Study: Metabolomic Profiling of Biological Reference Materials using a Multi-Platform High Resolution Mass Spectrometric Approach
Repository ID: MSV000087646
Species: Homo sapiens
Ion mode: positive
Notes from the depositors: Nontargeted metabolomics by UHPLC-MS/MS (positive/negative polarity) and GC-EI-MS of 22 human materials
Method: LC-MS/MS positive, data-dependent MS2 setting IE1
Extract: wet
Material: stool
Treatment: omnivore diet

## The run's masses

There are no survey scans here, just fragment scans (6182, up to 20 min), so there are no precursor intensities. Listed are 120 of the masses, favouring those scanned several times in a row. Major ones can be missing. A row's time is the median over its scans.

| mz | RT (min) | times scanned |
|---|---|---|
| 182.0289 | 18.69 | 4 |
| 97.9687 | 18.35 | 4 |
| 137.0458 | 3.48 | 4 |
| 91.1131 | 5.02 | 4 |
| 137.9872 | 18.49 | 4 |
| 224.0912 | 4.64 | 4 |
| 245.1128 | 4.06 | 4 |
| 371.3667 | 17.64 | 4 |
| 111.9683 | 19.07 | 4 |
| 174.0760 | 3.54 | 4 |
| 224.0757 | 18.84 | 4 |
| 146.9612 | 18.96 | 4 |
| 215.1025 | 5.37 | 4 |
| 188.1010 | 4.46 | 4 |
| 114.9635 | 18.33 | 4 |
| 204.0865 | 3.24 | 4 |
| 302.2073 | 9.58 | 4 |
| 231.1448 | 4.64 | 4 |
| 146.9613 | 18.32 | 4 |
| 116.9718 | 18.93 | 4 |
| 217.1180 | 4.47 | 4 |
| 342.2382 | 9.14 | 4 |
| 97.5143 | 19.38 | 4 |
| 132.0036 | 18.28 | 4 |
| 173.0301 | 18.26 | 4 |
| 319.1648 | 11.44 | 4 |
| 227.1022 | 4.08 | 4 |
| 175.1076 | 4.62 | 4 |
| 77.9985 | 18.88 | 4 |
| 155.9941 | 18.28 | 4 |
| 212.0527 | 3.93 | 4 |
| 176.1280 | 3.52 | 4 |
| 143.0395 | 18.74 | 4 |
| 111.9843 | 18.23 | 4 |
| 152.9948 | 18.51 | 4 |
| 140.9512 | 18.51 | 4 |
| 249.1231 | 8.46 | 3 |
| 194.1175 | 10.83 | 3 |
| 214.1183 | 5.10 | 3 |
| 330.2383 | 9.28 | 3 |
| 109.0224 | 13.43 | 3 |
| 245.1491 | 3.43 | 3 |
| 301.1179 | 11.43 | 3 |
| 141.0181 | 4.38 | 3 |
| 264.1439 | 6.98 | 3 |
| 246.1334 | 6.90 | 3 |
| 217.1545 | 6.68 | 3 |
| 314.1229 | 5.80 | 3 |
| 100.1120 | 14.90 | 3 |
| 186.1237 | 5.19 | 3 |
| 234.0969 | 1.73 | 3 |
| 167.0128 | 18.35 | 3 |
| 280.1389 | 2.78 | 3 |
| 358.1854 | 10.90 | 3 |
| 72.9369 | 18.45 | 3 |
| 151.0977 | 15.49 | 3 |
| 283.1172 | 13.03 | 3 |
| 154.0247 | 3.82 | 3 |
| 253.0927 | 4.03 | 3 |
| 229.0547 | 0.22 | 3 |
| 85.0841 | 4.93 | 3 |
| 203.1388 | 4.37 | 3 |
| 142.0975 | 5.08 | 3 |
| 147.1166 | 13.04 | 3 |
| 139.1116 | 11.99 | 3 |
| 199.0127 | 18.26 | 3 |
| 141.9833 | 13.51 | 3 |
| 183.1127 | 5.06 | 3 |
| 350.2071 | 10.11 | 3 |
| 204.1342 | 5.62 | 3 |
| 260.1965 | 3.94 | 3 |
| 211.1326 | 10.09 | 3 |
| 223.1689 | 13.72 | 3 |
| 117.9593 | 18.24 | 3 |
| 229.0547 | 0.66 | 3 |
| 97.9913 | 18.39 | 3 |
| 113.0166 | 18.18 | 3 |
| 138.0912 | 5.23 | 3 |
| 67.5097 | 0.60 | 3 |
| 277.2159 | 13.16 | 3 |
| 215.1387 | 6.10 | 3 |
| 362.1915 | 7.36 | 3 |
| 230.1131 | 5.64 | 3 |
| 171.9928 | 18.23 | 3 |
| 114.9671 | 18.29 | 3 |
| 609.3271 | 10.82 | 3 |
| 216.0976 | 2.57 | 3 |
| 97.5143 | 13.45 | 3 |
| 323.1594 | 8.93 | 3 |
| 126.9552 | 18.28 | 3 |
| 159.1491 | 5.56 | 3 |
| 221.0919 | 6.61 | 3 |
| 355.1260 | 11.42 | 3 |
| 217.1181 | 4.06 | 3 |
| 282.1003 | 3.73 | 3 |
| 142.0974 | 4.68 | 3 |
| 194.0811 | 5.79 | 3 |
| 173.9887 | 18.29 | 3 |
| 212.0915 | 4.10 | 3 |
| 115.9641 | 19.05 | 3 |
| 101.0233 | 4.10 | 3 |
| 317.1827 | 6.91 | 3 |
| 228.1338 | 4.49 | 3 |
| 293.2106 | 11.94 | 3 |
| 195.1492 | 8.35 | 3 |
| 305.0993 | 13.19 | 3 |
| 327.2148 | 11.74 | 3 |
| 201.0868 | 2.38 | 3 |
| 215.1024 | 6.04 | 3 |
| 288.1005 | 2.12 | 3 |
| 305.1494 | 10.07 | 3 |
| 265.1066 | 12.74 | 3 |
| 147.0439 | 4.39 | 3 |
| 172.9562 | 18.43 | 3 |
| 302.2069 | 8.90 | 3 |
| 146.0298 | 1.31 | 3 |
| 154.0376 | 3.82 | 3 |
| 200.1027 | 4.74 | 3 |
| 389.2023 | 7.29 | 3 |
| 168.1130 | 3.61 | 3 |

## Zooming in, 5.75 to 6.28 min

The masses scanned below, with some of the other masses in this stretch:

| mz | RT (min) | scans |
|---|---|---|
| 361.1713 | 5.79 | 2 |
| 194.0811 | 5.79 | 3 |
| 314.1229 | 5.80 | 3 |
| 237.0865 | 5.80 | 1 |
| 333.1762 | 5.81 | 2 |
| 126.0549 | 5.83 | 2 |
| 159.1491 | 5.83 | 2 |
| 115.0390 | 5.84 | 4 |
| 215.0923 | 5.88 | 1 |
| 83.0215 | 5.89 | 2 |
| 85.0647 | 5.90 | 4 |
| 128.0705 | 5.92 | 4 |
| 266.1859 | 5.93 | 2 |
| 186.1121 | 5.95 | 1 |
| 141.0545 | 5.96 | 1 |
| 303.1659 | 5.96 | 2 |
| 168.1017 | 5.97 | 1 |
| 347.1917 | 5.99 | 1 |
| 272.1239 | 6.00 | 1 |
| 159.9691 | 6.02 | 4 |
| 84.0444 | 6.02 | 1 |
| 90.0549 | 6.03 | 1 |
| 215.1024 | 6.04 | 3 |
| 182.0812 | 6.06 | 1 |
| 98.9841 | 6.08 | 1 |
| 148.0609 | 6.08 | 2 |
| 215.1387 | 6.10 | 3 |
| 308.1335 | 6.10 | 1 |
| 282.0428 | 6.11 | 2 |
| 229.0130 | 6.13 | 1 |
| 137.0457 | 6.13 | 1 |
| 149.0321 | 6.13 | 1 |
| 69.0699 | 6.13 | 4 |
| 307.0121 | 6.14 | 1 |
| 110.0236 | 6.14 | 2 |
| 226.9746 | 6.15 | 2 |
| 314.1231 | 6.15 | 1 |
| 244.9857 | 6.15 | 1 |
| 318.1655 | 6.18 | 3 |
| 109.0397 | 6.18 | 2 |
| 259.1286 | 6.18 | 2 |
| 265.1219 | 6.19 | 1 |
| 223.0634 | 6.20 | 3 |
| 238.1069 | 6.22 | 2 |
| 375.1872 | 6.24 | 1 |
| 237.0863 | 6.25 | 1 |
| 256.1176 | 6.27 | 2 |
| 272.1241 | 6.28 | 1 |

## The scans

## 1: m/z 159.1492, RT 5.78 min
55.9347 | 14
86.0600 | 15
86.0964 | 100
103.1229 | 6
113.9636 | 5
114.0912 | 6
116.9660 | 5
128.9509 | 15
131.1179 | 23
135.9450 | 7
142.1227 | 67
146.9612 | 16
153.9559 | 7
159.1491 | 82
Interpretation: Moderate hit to C3:0 Cadaverine, CCC(=O)NCCCCCN; C8H18N2O as [M+H]+. The formula is firmer than the structure.
Peaks:
- 159.1491 = C8H19N2O+ precursor
- 142.1227 = C8H16NO+ loss of NH3
- 114.0912 = C6H12NO+ loss of C2H7N
- 103.1229 = C5H15N2+ loss of C3H4O
- 86.0964 = C5H12N+ loss of C3H7NO
- 86.0600 = C4H8NO+ loss of C4H11N

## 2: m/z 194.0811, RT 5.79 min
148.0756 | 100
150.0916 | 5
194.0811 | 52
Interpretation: Ion formula C10H12NO3+; adduct and structure open.
Peaks:
- 194.0811 = C10H12NO3+ precursor
- 150.0916 = C9H12NO+ loss of CO2
- 148.0756 = C9H10NO+ loss of CH2O2

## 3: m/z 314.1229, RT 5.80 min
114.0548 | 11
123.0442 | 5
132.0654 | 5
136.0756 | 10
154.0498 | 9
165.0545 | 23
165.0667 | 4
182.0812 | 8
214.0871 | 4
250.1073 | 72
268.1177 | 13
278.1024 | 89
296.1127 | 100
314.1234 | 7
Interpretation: Ion C14H20NO7+, likely [M+H]+ of C14H19NO7; structure open. Likely class: Carboxylic acids and derivatives.
Candidates for C14H19NO7 [M+H]+, with the chance of each:
- O=C(O)C(Cc1ccc(O)cc1)NCC1(O)OCC(O)C1O (in silico), p=0.10
- O=C(O)C(Cc1ccc(O)cc1)NCC(=O)C(O)C(O)CO (in silico), p=0.07
- not listed, p=0.83
Peaks:
- 314.1234 = C14H20NO7+ precursor
- 296.1127 = C14H18NO6+ loss of H2O
- 278.1024 = C14H16NO5+ loss of 2 H2O
- 268.1177 = C13H18NO5+ loss of CH2O2
- 250.1073 = C13H16NO4+ loss of CH2O2 + H2O
- 214.0871 = C13H12NO2+
- 182.0812 = C9H12NO3+
- 165.0545 = C9H9O3+
- 154.0498 = C7H8NO3+
- 136.0756 = C8H10NO+
- 132.0654 = C5H10NO3+
- 123.0442 = C7H7O2+
- 114.0548 = C5H8NO2+

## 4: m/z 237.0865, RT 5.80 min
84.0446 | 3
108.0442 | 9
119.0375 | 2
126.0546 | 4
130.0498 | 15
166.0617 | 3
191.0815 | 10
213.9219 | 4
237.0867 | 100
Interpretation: Ion C11H13N2O4+, likely [M+H]+ of C11H12N2O4; structure open.
Peaks:
- 237.0867 = C11H13N2O4+ precursor
- 191.0815 = C10H11N2O2+ loss of CH2O2
- 166.0617 = C9H10O3+•
- 130.0498 = C5H8NO3+
- 126.0546 = C6H8NO2+
- 119.0375 = C7H5NO+•
- 108.0442 = C6H6NO+
- 84.0446 = C4H6NO+

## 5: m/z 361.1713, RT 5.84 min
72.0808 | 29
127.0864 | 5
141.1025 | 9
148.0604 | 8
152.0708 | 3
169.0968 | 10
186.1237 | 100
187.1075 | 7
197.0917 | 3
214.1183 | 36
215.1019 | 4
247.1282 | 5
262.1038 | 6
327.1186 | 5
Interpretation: Ion C14H25N4O7+, likely [M+H]+ of C14H24N4O7; structure open.
Peaks:
- 262.1038 = C9H16N3O6+ loss of C5H9NO
- 247.1282 = C10H19N2O5+
- 215.1019 = C9H15N2O4+
- 214.1183 = C9H16N3O3+
- 187.1075 = C8H15N2O3+
- 186.1237 = C8H16N3O2+
- 169.0968 = C8H13N2O2+
- 148.0604 = C5H10NO4+
- 141.1025 = C7H13N2O+
- 127.0864 = C6H11N2O+
- 72.0808 = C4H10N+

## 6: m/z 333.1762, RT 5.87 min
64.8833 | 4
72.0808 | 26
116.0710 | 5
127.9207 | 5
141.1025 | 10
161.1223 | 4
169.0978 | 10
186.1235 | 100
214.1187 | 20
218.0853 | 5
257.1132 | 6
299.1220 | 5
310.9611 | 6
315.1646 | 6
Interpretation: Ion C13H25N4O6+, likely [M+H]+ of C13H24N4O6; structure open. Likely class: Polypeptides.
Candidates for C13H24N4O6 [M+H]+, with the chance of each:
- Asn-Val-Thr, CC(C)C(NC(=O)C(N)CC(N)=O)C(=O)NC(C(=O)O)C(C)O, p=0.44
- not listed, p=0.56
Peaks:
- 257.1132 = C11H17N2O5+ loss of C2H8N2O
- 214.1187 = C9H16N3O3+
- 186.1235 = C8H16N3O2+
- 169.0978 = C8H13N2O2+
- 141.1025 = C7H13N2O+
- 116.0710 = C5H10NO2+
- 72.0808 = C4H10N+

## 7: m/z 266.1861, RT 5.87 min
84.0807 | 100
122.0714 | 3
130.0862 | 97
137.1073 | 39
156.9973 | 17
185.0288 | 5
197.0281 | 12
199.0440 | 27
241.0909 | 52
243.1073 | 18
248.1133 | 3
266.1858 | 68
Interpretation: Small ions: 137.1073 C8H13N2+, 130.0862 C6H12NO2+, 84.0807 C5H10N+. Possible markers: 84.0807 (lysine or pipecolate immonium). Formula: undetermined. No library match.

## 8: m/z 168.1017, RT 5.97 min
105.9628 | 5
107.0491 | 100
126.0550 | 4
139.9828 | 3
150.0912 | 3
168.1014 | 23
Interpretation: Ion formula C9H14NO2+; adduct and structure open.
Peaks:
- 168.1014 = C9H14NO2+ precursor
- 107.0491 = C7H7O+ loss of C2H7NO

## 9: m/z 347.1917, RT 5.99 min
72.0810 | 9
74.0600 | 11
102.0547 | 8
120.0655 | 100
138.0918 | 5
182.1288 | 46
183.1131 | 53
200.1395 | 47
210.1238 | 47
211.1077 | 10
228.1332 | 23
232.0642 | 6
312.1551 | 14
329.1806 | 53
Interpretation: Ion C14H27N4O6+, likely [M+H]+ of C14H26N4O6; structure open. Likely class: Carboxylic acids and derivatives.
Candidates for C14H26N4O6 [M+H]+, with the chance of each:
- Gln-Val-Thr, CC(C)C(NC(=O)C(N)CCC(N)=O)C(=O)NC(C(=O)O)C(C)O, p=0.44
- not listed, p=0.56
Peaks:
- 312.1551 = C14H22N3O5+ loss of H2O + NH3
- 228.1332 = C10H18N3O3+
- 211.1077 = C10H15N2O3+
- 210.1238 = C10H16N3O2+
- 200.1395 = C9H18N3O2+
- 183.1131 = C9H15N2O2+
- 182.1288 = C9H16N3O+
- 138.0918 = C8H12NO+
- 120.0655 = C4H10NO3+
- 102.0547 = C4H8NO2+
- 74.0600 = C3H8NO+
- 72.0810 = C4H10N+

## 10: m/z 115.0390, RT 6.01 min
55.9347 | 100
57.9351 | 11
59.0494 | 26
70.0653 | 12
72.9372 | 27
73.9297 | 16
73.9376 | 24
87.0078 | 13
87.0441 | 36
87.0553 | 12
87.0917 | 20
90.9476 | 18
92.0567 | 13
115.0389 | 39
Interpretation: Losses from the precursor: CO to 87.0441, C2H4 to 87.0078. Small ions: 87.0441 C4H7O2+, 87.0078 C3H3O3+, 59.0494 C3H7O+. Formula: undetermined. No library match.

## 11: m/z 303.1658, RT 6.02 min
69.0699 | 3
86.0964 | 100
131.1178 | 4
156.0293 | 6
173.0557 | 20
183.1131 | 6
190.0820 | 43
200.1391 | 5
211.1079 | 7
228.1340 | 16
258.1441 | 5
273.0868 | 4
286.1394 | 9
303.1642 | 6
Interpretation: Ion C12H23N4O5+, likely [M+H]+ of C12H22N4O5; structure open.
Peaks:
- 303.1642 = C12H23N4O5+ precursor
- 286.1394 = C12H20N3O5+ loss of NH3
- 258.1441 = C11H20N3O4+ loss of CH3NO
- 228.1340 = C10H18N3O3+ loss of C2H5NO2
- 211.1079 = C10H15N2O3+ loss of C2H8N2O2
- 200.1391 = C9H18N3O2+
- 190.0820 = C6H12N3O4+
- 183.1131 = C9H15N2O2+
- 173.0557 = C6H9N2O4+
- 156.0293 = C6H6NO4+
- 86.0964 = C5H12N+

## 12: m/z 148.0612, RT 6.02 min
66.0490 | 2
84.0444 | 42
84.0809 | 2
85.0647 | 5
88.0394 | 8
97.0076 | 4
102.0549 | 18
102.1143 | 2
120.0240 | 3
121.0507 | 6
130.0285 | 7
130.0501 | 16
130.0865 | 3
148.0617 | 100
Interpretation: Losses from the precursor: H2O to 130.0501, CH2O2 to 102.0549, C2H4O2 to 88.0394, CH2O2 + H2O to 84.0444. Small ions: 130.0501 C5H8NO3+, 121.0507 C5H5N4+, 102.0549 C4H8NO2+, 88.0394 C3H6NO2+, 85.0647 C5H9O+, 84.0444 C4H6NO+. Possible markers: 84.0444 (glutamate or glutamine fragment). Formula: undetermined. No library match.

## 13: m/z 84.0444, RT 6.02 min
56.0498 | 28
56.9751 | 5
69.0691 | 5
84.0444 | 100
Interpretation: Ion C4H6NO+, likely [M+H]+ of C4H5NO; structure open.
Candidates for C4H5NO [M+H]+, with the chance of each:
- allyl isocyanate, C=CCN=C=O, p=0.06
- 3-methylideneazetidin-2-one, C=C1CNC1=O, p=0.04
- not listed, p=0.90
Peaks:
- 84.0444 = C4H6NO+ precursor
- 56.0498 = C3H6N+ loss of CO

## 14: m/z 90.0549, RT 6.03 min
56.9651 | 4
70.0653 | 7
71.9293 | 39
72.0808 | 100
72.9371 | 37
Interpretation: Tentative composition C3H8NO2+. Much of the strong signal is not assigned to this ion.

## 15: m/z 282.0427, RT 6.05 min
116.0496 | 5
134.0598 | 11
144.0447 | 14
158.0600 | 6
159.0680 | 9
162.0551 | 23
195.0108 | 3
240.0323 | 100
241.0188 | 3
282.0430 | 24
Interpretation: Ion C12H12NO5S+, likely [M+H]+ of C12H11NO5S; structure open. Likely class: Naphthalenes.
Peaks:
- 282.0430 = C12H12NO5S+ precursor
- 240.0323 = C10H10NO4S+ loss of C2H2O
- 162.0551 = C9H8NO2+
- 158.0600 = C10H8NO+
- 144.0447 = C9H6NO+
- 134.0598 = C8H8NO+
- 116.0496 = C8H6N+

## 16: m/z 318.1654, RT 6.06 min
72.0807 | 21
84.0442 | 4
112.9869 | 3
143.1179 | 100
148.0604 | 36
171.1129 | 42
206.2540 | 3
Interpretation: [M+H]+ of C13H23N3O6; a weak lead is Ala-Val-Glu, CC(N)C(=O)NC(C(=O)NC(CCC(=O)O)C(=O)O)C(C)C or something close to it. Likely class: Polypeptides.
Candidates for C13H23N3O6 [M+H]+, with the chance of each:
- Ala-Val-Glu, CC(N)C(=O)NC(C(=O)NC(CCC(=O)O)C(=O)O)C(C)C, p=0.47
- not listed, p=0.53
Peaks:
- 171.1129 = C8H15N2O2+
- 148.0604 = C5H10NO4+
- 143.1179 = C7H15N2O+
- 72.0807 = C4H10N+

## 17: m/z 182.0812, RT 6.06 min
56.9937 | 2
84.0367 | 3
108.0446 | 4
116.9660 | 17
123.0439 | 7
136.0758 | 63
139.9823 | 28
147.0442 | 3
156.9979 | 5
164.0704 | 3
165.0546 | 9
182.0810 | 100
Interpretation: Losses from the precursor: NH3 to 165.0546, CH2O2 to 136.0758. Small ions: 136.0758 C8H10NO+, 123.0439 C7H7O2+, 108.0446 C6H6NO+. Possible markers: 136.0758 (tyrosine immonium). Formula: undetermined. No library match.

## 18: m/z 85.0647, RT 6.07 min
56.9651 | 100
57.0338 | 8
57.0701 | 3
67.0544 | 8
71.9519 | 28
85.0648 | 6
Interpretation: Ion C5H9O+, likely [M+H]+ of C5H8O; structure open. Much of the strong signal is not assigned to this ion.

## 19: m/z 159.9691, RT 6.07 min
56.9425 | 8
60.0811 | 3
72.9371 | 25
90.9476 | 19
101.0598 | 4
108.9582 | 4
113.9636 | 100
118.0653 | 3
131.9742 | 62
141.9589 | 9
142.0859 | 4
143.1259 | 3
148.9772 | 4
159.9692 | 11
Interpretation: Likely inorganic or metal-containing ion.

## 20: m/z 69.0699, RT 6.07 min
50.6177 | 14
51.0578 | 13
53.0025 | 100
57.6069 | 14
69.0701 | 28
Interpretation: Tentative composition C5H9+. A better scan would help confirm this.

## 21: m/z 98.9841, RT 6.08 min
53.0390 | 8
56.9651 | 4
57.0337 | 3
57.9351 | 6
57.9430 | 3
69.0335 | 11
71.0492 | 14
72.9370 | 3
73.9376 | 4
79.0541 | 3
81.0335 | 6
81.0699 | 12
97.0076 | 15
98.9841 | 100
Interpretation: Formula: undetermined. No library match.

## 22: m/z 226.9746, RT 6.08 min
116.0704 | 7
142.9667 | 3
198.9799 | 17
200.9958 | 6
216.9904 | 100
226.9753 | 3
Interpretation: Losses from the precursor: CO to 198.9799. Formula: undetermined. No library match.

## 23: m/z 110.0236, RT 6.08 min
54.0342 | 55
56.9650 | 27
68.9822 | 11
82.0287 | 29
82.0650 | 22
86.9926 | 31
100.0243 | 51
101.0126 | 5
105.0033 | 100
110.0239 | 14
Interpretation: Losses from the precursor: CO to 82.0287. Small ions: 82.0287 C4H4NO+, 54.0342 C3H4N+. Formula: undetermined. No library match.

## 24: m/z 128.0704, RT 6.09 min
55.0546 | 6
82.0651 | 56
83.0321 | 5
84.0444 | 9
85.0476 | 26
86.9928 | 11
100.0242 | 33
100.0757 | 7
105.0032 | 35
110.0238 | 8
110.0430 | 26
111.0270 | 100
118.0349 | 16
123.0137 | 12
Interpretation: Ion formula C6H10NO2+; adduct and structure open.

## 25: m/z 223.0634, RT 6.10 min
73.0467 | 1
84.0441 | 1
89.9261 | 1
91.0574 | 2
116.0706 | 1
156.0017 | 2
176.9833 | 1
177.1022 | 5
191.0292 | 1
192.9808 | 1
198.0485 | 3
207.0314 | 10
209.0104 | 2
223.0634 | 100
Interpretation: Likely siloxane background ion. A better scan would help confirm this.

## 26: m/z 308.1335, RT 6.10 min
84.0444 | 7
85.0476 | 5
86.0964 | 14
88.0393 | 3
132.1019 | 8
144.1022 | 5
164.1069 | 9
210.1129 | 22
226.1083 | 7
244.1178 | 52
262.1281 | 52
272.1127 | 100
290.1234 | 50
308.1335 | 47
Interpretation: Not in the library, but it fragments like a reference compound (CC(C)CC(NC(C=O)C(O)C(O)C(O)CO)C(=O)O) offset by +13.9793 = +O -H2. (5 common, 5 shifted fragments) Likely C12H21NO8, observed as [M+H]+. Treat the relationship as a lead only.
Peaks:
- 308.1335 = C12H22NO8+ precursor
- 290.1234 = C12H20NO7+ loss of H2O
- 272.1127 = C12H18NO6+ loss of 2 H2O
- 262.1281 = C11H20NO6+ loss of CH2O2
- 244.1178 = C11H18NO5+ loss of CH2O2 + H2O
- 226.1083 = C11H16NO4+
- 210.1129 = C11H16NO3+
- 164.1069 = C10H14NO+
- 132.1019 = C6H14NO2+
- 86.0964 = C5H12N+
- 84.0444 = C4H6NO+

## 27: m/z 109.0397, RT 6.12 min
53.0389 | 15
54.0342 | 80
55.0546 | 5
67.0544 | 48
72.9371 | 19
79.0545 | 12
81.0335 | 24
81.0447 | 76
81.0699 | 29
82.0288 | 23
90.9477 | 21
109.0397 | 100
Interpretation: Tentative composition C5H5N2O+.
Peaks:
- 109.0397 = C5H5N2O+ precursor
- 82.0288 = C4H4NO+ loss of HCN
- 81.0447 = C4H5N2+ loss of CO
- 54.0342 = C3H4N+ loss of C2HNO
- 53.0389 = C4H5+ loss of CN2O

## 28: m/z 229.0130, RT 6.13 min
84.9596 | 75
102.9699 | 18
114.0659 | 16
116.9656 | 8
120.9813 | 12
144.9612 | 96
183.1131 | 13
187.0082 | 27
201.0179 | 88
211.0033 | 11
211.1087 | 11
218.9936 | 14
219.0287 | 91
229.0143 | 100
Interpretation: Losses from the precursor: H2O to 211.0033, CO to 201.0179. Formula: undetermined. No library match.

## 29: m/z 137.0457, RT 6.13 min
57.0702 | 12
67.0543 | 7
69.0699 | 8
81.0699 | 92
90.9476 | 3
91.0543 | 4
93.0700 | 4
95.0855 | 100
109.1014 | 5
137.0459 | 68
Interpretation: Ion C5H5N4O+, likely [M+H]+ of C5H4N4O; structure open. Much of the strong signal is not assigned to this ion.

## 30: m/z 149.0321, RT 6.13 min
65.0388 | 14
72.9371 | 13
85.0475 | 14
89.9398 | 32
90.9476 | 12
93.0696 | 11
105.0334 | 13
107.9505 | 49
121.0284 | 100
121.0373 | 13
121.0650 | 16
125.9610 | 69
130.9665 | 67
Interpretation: Losses from the precursor: CO to 121.0373. Formula: undetermined. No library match.

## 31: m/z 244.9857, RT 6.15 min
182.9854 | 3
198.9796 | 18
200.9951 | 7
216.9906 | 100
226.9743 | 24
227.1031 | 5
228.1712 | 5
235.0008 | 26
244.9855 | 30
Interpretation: Losses from the precursor: H2O to 226.9743, CO to 216.9906, CH2O2 to 198.9796. Tentative formulas, best first: C7H5N2O6S+, score 0.09. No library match.

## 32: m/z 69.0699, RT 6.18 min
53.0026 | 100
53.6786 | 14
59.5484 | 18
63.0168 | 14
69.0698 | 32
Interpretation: Tentative composition C5H9+. A better scan would help confirm this.

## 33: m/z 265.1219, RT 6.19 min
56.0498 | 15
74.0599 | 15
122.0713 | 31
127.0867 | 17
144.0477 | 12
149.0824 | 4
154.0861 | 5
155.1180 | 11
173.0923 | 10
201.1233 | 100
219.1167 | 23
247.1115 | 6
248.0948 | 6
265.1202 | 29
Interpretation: Ion C10H21N2O4S+, likely [M+H]+ of C10H20N2O4S; structure open. Likely class: Carboxylic acids and derivatives.
Candidates for C10H20N2O4S [M+H]+, with the chance of each:
- CC(C)C(NC(=O)C(N)CCS(C)=O)C(=O)O (in silico), p=0.19
- not listed, p=0.81
Peaks:
- 265.1202 = C10H21N2O4S+ precursor
- 248.0948 = C10H18NO4S+ loss of NH3
- 247.1115 = C10H19N2O3S+ loss of H2O
- 219.1167 = C9H19N2O2S+ loss of CH2O2
- 201.1233 = C9H17N2O3+ loss of CH4OS
- 173.0923 = C7H13N2O3+ loss of C3H8OS
- 155.1180 = C8H15N2O+
- 154.0861 = C8H12NO2+
- 144.0477 = C6H10NOS+
- 127.0867 = C6H11N2O+
- 74.0599 = C3H8NO+
- 56.0498 = C3H6N+

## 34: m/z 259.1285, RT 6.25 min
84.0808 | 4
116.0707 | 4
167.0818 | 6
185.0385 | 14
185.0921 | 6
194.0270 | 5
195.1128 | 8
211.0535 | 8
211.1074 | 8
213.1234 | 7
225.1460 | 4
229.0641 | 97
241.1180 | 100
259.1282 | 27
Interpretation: Ion C11H19N2O5+, likely [M+H]+ of C11H18N2O5; structure open.

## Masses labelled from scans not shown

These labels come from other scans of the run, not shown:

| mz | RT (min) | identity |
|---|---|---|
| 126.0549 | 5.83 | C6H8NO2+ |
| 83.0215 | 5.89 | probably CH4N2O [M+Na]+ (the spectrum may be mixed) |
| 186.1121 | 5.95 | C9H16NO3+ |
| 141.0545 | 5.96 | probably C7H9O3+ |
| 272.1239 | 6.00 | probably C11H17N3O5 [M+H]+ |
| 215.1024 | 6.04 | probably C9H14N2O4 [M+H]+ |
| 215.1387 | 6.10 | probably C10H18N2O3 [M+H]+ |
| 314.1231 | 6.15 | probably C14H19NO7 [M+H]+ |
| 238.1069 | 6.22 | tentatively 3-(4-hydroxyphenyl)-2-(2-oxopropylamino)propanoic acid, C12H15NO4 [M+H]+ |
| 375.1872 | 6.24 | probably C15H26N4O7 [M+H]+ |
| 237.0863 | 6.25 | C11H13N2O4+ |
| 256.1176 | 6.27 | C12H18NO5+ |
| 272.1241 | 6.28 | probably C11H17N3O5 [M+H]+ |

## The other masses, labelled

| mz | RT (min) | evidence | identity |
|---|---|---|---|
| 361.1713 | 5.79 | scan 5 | probably C14H24N4O7 [M+H]+ |
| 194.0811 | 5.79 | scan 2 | C10H12NO3+ |
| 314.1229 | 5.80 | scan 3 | probably C14H19NO7 [M+H]+ |
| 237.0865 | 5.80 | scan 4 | probably C11H12N2O4 [M+H]+ |
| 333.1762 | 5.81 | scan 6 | probably C13H24N4O6 [M+H]+ |
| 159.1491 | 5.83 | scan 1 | tentatively C3:0 Cadaverine or an isomer, C8H18N2O [M+H]+ |
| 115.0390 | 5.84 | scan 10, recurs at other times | unlabelled (perhaps background, or a peak's tail) |
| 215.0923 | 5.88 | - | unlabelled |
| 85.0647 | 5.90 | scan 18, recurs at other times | probably C5H8O [M+H]+ (the spectrum may be mixed) (perhaps background, or a peak's tail) |
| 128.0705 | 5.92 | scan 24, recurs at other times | probably C6H10NO2+ (perhaps background, or a peak's tail) |
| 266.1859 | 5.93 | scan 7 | unlabelled |
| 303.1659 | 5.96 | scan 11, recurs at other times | probably C12H22N4O5 [M+H]+ (perhaps background, or a peak's tail) |
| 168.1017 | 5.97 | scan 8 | C9H14NO2+ |
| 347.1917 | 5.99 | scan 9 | probably C14H26N4O6 [M+H]+ |
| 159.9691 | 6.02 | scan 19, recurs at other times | probably an inorganic or metal-containing ion (perhaps background, or a peak's tail) |
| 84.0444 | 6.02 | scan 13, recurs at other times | probably C4H5NO [M+H]+ (perhaps background, or a peak's tail) |
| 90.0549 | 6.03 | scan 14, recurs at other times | tentatively C3H8NO2+ (the spectrum may be mixed) (perhaps background, or a peak's tail) |
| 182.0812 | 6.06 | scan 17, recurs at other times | unlabelled (perhaps background, or a peak's tail) |
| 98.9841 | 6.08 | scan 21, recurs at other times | unlabelled (perhaps background, or a peak's tail) |
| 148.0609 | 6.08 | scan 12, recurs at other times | unlabelled (perhaps background, or a peak's tail) |
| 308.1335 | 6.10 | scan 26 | probably C12H21NO8 [M+H]+ |
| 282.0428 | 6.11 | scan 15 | probably C12H11NO5S [M+H]+ |
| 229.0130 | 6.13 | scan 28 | unlabelled |
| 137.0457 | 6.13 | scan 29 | probably C5H4N4O [M+H]+ (the spectrum may be mixed) |
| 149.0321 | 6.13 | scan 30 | unlabelled |
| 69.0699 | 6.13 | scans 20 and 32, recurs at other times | tentatively C5H9+ (perhaps background, or a peak's tail) |
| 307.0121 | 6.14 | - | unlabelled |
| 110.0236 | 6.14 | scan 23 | unlabelled |
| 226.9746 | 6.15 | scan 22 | unlabelled |
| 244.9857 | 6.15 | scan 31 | unlabelled |
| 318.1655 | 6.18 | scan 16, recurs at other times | tentatively Ala-Val-Glu or an isomer, C13H23N3O6 [M+H]+ (perhaps background, or a peak's tail) |
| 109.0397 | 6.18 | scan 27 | tentatively C5H5N2O+ |
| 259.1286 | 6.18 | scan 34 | probably C11H18N2O5 [M+H]+ |
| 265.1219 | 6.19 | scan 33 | probably C10H20N2O4S [M+H]+ |
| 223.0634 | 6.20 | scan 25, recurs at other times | probably a siloxane background ion (perhaps background, or a peak's tail) |